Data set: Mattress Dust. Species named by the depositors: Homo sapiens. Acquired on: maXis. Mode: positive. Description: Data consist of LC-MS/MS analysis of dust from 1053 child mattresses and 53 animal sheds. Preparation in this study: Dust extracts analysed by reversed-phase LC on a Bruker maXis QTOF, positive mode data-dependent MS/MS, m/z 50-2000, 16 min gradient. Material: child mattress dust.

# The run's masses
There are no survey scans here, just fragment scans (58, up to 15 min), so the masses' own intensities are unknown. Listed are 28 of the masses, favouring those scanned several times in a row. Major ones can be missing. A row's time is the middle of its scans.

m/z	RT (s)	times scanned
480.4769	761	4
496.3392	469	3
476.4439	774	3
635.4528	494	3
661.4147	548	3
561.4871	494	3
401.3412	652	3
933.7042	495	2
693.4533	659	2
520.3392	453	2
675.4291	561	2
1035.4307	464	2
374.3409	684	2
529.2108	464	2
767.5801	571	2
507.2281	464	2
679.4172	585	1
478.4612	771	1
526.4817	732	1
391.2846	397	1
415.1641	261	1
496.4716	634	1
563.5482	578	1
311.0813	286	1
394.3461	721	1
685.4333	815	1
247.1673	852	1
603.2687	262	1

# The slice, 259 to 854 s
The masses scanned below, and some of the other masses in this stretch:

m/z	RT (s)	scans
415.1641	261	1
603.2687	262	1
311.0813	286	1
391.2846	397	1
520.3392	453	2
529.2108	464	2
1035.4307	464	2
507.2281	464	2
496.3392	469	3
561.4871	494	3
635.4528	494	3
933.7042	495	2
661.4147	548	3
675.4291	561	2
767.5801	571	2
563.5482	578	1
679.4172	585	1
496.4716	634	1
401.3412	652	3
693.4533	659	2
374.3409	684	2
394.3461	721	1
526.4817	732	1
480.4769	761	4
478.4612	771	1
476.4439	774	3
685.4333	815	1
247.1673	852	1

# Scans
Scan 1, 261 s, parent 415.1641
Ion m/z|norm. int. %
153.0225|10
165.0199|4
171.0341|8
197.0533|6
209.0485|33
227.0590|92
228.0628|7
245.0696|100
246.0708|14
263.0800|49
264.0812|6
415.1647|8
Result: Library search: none. Tentative formulas, best first: C17H27N4O6S+ 0.10.

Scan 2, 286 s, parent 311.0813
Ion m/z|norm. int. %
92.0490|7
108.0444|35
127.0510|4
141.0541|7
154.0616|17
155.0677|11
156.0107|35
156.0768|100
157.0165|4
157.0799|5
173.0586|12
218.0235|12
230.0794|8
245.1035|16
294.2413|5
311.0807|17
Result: [M+H]+ of C12H14N4O4S, probably Sulfadimethoxine, COc1cc(NS(=O)(=O)c2ccc(N)cc2)nc(OC)n1. Confidence 0.78. Class: Benzene and substituted derivatives.
Peak assignments:
  92.0490: C6H6N+
  108.0444: C6H6NO+
  127.0510: C5H7N2O2+
  141.0541: C7H9O3+
  154.0616: C6H8N3O2+
  156.0107: C6H6NO2S+
  156.0768: C6H10N3O2+
  218.0235: C6H8N3O4S+
  245.1035: C12H13N4O2+
  311.0807: precursor
Ranked candidates for C12H14N4O4S [M+H]+:
  Sulfadimethoxine, COc1cc(NS(=O)(=O)c2ccc(N)cc2)nc(OC)n1: 78%
  sulphamoprine, COc1cc(OC)nc(NS(=O)(=O)c2ccc(N)cc2)n1: 9%
  Sulfadoxine, COc1ncnc(NS(=O)(=O)c2ccc(N)cc2)c1OC: 5%
  something else: 8%

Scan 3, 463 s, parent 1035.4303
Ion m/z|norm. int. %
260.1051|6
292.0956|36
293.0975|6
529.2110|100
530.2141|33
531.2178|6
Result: Ion formula C64H60N4NaO8+; adduct and structure open. Much of the strong signal is not assigned to this ion.

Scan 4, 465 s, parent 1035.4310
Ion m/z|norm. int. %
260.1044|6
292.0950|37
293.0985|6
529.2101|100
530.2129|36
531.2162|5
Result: Ion formula C64H60N4NaO8+; adduct and structure open. Much of the strong signal is not assigned to this ion.

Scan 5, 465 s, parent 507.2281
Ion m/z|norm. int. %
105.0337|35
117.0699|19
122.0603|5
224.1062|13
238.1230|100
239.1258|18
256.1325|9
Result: Putatively Asperphenamate (C32H30N2O4, [M+H]+): O=C(NC(COC(=O)C(Cc1ccccc1)NC(=O)c1ccccc1)Cc1ccccc1)c1ccccc1. Class: Organic acids and derivatives > Carboxylic acids and derivatives.
Peak assignments:
  105.0337: C7H5O+ benzoyl
  117.0699: C9H9+
  122.0603: C7H8NO+
  224.1062: C15H14NO+
  238.1230: C16H16NO+
  256.1325: C16H18NO2+

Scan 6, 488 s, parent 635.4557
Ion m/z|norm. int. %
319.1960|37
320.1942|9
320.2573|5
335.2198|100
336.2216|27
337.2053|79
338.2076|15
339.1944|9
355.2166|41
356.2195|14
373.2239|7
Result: Ion formula probably C33H64NO10+. What was isolated is the M+1 isotope of that ion. Confidence 0.63.

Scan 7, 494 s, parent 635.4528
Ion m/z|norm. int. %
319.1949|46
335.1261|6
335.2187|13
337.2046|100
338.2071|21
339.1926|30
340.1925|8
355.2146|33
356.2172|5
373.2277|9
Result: Ion formula probably C33H64NO10+. What was isolated is the M+1 isotope of that ion. Confidence 0.83.

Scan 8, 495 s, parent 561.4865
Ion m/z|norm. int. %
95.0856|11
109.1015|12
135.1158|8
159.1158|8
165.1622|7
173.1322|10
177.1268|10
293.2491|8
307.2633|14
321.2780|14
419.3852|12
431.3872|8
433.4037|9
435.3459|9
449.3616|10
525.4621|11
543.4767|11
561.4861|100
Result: Ion formula C36H65O4+; adduct and structure open. Confidence 0.97. Class: Fatty Acyls. This scan alone may not settle the call.
Peak assignments:
  95.0856: C7H11+
  109.1015: C8H13+
  135.1158: C10H15+
  159.1158: C12H15+
  165.1622: C12H21+
  173.1322: C13H17+
  177.1268: C12H17O+
  293.2491: C19H33O2+
  307.2633: C20H35O2+
  321.2780: C21H37O2+
  419.3852: C28H51O2+
  431.3872: C29H51O2+
  433.4037: C29H53O2+
  435.3459: C27H47O4+
  449.3616: C28H49O4+
  525.4621: C36H61O2+
  543.4767: C36H63O3+
  561.4861: precursor

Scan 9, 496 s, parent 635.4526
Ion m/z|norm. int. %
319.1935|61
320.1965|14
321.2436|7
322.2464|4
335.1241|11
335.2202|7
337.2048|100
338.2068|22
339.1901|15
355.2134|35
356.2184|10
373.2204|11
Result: Ion formula probably C33H64NO10+. What was isolated is the M+1 isotope of that ion. Confidence 0.70.

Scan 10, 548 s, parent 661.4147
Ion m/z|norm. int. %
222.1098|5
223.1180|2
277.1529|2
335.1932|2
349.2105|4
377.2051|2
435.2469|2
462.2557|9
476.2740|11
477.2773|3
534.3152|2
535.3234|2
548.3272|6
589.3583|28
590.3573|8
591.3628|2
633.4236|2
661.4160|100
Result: Ion C33H58N4NaO8+, likely [M+Na]+ of C33H58N4O8; structure open. Confidence 0.93. Class: Peptidomimetics.
Peak assignments:
  633.4236: C32H58N4NaO7+
  661.4160: precursor
Ranked candidates for C33H58N4O8 [M+Na]+:
  CC(C)CC1NC(=O)C(C(C)C)NC(=O)CC(C)COC(=O)C(CC(C)C)N(C)C(=O)C(C(C)C)NC(=O)C(C(C)C)OC1=O: 14%
  Sporidesmolide-I, CC(C)CC1N=C(O)C(C(C)C)N=C(O)C(C(C)C)OC(=O)C(CC(C)C)N(C)C(=O)C(C(C)C)N=C(O)C(C(C)C)OC1=O: 5%
  something else: 81%

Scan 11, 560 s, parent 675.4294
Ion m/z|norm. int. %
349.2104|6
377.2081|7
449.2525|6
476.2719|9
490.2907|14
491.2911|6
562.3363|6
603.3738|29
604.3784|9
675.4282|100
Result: Ion C34H60N4NaO8+, likely [M+Na]+ of C34H60N4O8; structure open. Confidence 0.95. Class: Peptidomimetics.
Ranked candidates for C34H60N4O8 [M+Na]+:
  CC(C)CC1NC(=O)C(C(C)C)NC(=O)C(C(C)C)OC(=O)C(CC(C)C)N(C)C(=O)C(C(C)C)NC(=O)C(CC(C)C)OC1=O: 6%
  Sporidesmolide II, CCC(C)C1N=C(O)C(C(C)C)OC(=O)C(CC(C)C)N(C)C(=O)C(C(C)C)N=C(O)C(C(C)C)OC(=O)C(CC(C)C)N=C1O: 5%
  CC(C)CC1C(=O)OC(C(C)C)C(=O)NC(C(C)C)C(=O)N(C)C(CC(C)C)C(=O)OC(C(C)C)C(=O)NC(C(C)C)C(=O)N1C (in silico): 4%
  CCC(C)C1C(=O)OC(C(C)C)C(=O)NC(C(C)C)C(=O)N(C)C(CC(C)C)C(=O)OC(C(C)C)C(=O)NC(C(C)C)C(=O)N1C (in silico): 3%
  something else: 82%

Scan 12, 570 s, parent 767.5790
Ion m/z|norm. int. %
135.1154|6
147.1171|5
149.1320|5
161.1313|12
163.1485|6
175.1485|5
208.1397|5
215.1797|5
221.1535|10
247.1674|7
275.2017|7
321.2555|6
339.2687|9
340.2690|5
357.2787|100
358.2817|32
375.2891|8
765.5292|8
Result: Ion C48H79O7+, likely [M+H]+ of C48H78O7; structure open. Confidence 0.89. Class: Steroids and steroid derivatives.
Peak assignments:
  135.1154: C10H15+
  147.1171: C11H15+
  149.1320: C11H17+
  161.1313: C12H17+
  163.1485: C12H19+
  175.1485: C13H19+
  215.1797: C16H23+
  221.1535: C14H21O2+
  247.1674: C16H23O2+
  275.2017: C18H27O2+
  321.2555: C24H33+
  339.2687: C24H35O+
  357.2787: C24H37O2+
  375.2891: C24H39O3+
Ranked candidates for C48H78O7 [M+H]+:
  CC(CCC(=O)OC1CCC2(C)C(C1)CC(O)C1C2CCC2(C)C(C(C)CCC(=O)O)CCC12)C1CCC2C3C(O)CC4CC(O)CCC4(C)C3CCC12C: 12%
  CC(CCC(=O)OC1CCC2(C)C(CCC3C2CC(O)C2(C)C(C(C)CCC(=O)O)CCC32)C1)C1CCC2C3CCC4CC(O)CCC4(C)C3CC(O)C12C: 8%
  CC(CCC(=O)O)C1CCC2C3C(O)CC4CC(OC(=O)CCC(C)C5CCC6C7CCC8CC(O)CCC8(C)C7CC(O)C56C)CCC4(C)C3CCC12C: 3%
  CC(CCC(=O)OC1CCC2(C)C(C1)CC(O)C1C2CCC2(C)C(C(C)CCC(=O)O)CCC12)C1CCC2C3CC(O)C4CC(O)CCC4(C)C3CCC12C: 3%
  CC(CCC(=O)OC1CC2CC(O)CCC2(C)C2CCC3(C)C(C(C)CCC(=O)O)CCC3C12)C1CCC2C3C(O)CC4CC(O)CCC4(C)C3CCC12C: 3%
  something else: 71%

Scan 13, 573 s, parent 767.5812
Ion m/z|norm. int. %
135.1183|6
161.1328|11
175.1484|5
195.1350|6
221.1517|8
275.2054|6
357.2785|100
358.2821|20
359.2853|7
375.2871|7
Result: Tentatively CC(CCC(=O)OC1CCC2(C)C(C1)CC(O)C1C2CCC2(C)C(C(C)CCC(=O)O)CCC12)C1CCC2C3C(O)CC4CC(O)CCC4(C)C3CCC12C or a related isomer (C48H78O7, [M+H]+). Confidence 0.52. Class: Steroids and steroid derivatives.
Peak assignments:
  135.1183: C10H15+
  161.1328: C12H17+
  175.1484: C13H19+
  221.1517: C14H21O2+
  357.2785: C24H37O2+
  375.2871: C24H39O3+
Ranked candidates for C48H78O7 [M+H]+:
  CC(CCC(=O)OC1CCC2(C)C(C1)CC(O)C1C2CCC2(C)C(C(C)CCC(=O)O)CCC12)C1CCC2C3C(O)CC4CC(O)CCC4(C)C3CCC12C: 11%
  CC(CCC(=O)OC1CCC2(C)C(C1)CC(O)C1C2CCC2(C)C(C(C)CCC(=O)O)CCC12)C1CCC2C3CC(O)C4CC(O)CCC4(C)C3CCC12C: 4%
  something else: 85%

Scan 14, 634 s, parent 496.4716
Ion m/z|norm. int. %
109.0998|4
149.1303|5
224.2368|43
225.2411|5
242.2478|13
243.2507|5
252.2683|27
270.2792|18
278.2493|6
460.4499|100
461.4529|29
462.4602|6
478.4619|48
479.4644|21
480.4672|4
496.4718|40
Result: Ion C31H62NO3+, likely [M+H]+ of C31H61NO3; structure open. Confidence 0.98.
Peak assignments:
  109.0998: C8H13+
  224.2368: C15H30N+
  242.2478: C15H32NO+
  252.2683: C17H34N+
  270.2792: C17H36NO+
  460.4499: C31H58NO+
  478.4619: C31H60NO2+
  496.4718: precursor

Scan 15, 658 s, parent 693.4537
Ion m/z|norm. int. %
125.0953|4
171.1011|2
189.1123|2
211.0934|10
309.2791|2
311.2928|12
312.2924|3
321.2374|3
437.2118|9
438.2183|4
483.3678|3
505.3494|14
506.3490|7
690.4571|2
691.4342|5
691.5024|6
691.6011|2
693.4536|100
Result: Ion formula probably C37H66NaO10+.
Peak assignments:
  189.1123: C9H17O4+
  211.0934: C9H16NaO4+
  311.2928: C20H39O2+
  321.2374: C18H34NaO3+
  437.2118: C21H34NaO8+
  693.4536: precursor

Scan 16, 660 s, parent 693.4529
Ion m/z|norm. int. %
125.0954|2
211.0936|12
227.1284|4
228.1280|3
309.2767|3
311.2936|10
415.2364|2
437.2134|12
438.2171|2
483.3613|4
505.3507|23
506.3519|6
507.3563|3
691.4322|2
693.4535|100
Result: Ion formula probably C37H66NaO10+.
Peak assignments:
  211.0936: C9H16NaO4+
  227.1284: C12H19O4+
  311.2936: C20H39O2+
  415.2364: C21H35O8+
  437.2134: C21H34NaO8+
  483.3613: C26H52NaO6+
  693.4535: precursor

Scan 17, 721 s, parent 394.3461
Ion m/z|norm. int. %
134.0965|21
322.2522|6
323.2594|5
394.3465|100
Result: [M+H]+ of C28H43N, probably DODPA, CC(C)(C)CC(C)(C)c1ccc(Nc2ccc(C(C)(C)CC(C)(C)C)cc2)cc1. Confidence 0.71. Class: Benzene and substituted derivatives.
Peak assignments:
  134.0965: C9H12N+
  322.2522: C23H32N+
  394.3465: precursor
Ranked candidates for C28H43N [M+H]+:
  DODPA, CC(C)(C)CC(C)(C)c1ccc(Nc2ccc(C(C)(C)CC(C)(C)C)cc2)cc1: 71%
  CCCCCC(C)(C)c1ccc(Nc2ccc(C(C)(C)CCCCC)cc2)cc1: 12%
  CCC(C)(C)C(C)(C)c1ccc(Nc2ccc(C(C)(C)C(C)(C)CC)cc2)cc1: 4%
  something else: 13%

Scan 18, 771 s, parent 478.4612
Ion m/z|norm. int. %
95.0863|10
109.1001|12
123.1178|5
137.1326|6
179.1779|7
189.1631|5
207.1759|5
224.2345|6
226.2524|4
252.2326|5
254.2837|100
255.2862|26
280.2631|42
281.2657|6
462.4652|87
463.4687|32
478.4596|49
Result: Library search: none. Tentative formulas, best first: C31H60NO2+ 0.68. Assuming C31H60NO2+: assigned ions: 280.2631 C18H34NO+, 254.2837 C17H36N+, 252.2326 C16H30NO+, 226.2524 C15H32N+, 224.2345 C15H30N+, 207.1759 C14H23O+, 189.1631 C14H21+, 179.1779 C13H23+, 137.1326 C10H17+, 123.1178 C9H15+, 109.1001 C8H13+, 95.0863 C7H11+.

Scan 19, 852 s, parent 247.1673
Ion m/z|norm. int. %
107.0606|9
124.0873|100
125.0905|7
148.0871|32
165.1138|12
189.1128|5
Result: Ion formula probably C12H19N6+. Confidence 0.74.
Peak assignments:
  107.0606: C6H7N2+
  124.0873: C6H10N3+
  148.0871: C8H10N3+
  165.1138: C8H13N4+
  189.1128: C10H13N4+

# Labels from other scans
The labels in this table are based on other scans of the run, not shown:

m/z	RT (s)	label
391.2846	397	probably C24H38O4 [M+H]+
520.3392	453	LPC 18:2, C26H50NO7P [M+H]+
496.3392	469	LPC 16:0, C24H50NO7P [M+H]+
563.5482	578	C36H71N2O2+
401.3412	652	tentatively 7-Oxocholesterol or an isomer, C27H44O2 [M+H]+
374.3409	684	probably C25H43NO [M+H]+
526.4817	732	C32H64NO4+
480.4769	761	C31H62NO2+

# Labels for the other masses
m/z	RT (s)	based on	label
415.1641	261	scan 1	unknown
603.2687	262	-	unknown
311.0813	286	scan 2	likely Sulfadimethoxine, C12H14N4O4S [M+H]+, often an added standard
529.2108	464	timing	probably [M+Na]+ of the molecule that gives 507.2281 (putatively Asperphenamate)
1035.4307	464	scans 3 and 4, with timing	probably [2M+Na]+ of the molecule that gives 507.2281 (putatively Asperphenamate)
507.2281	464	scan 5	putatively Asperphenamate, C32H30N2O4 [M+H]+
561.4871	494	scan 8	probably C36H65O4+
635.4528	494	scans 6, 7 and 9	perhaps an isotope peak of C33H64NO10+
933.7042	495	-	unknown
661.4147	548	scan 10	probably C33H58N4O8 [M+Na]+
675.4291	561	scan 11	probably C34H60N4O8 [M+Na]+
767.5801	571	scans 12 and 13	tentatively CC(CCC(=O)OC1CCC2(C)C(C1)CC(O)C1C2CCC2(C)C(C(C)CCC(=O)O)CCC12)C1CCC2C3C(O)CC4CC(O)CCC4(C)C3CCC12C or an isomer, C48H78O7 [M+H]+
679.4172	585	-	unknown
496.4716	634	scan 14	probably C31H61NO3 [M+H]+
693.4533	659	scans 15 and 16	tentatively C37H66NaO10+
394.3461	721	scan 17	likely DODPA, C28H43N [M+H]+, usually a lab contaminant
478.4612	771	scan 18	unknown
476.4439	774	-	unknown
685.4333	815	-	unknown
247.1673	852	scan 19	tentatively C12H19N6+

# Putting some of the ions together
- At 464 s, 3 masses probably come from one molecule, putatively Asperphenamate (C32H30N2O4): 507.2281 [M+H]+, 529.2108 [M+Na]+ and 1035.4307 [2M+Na]+.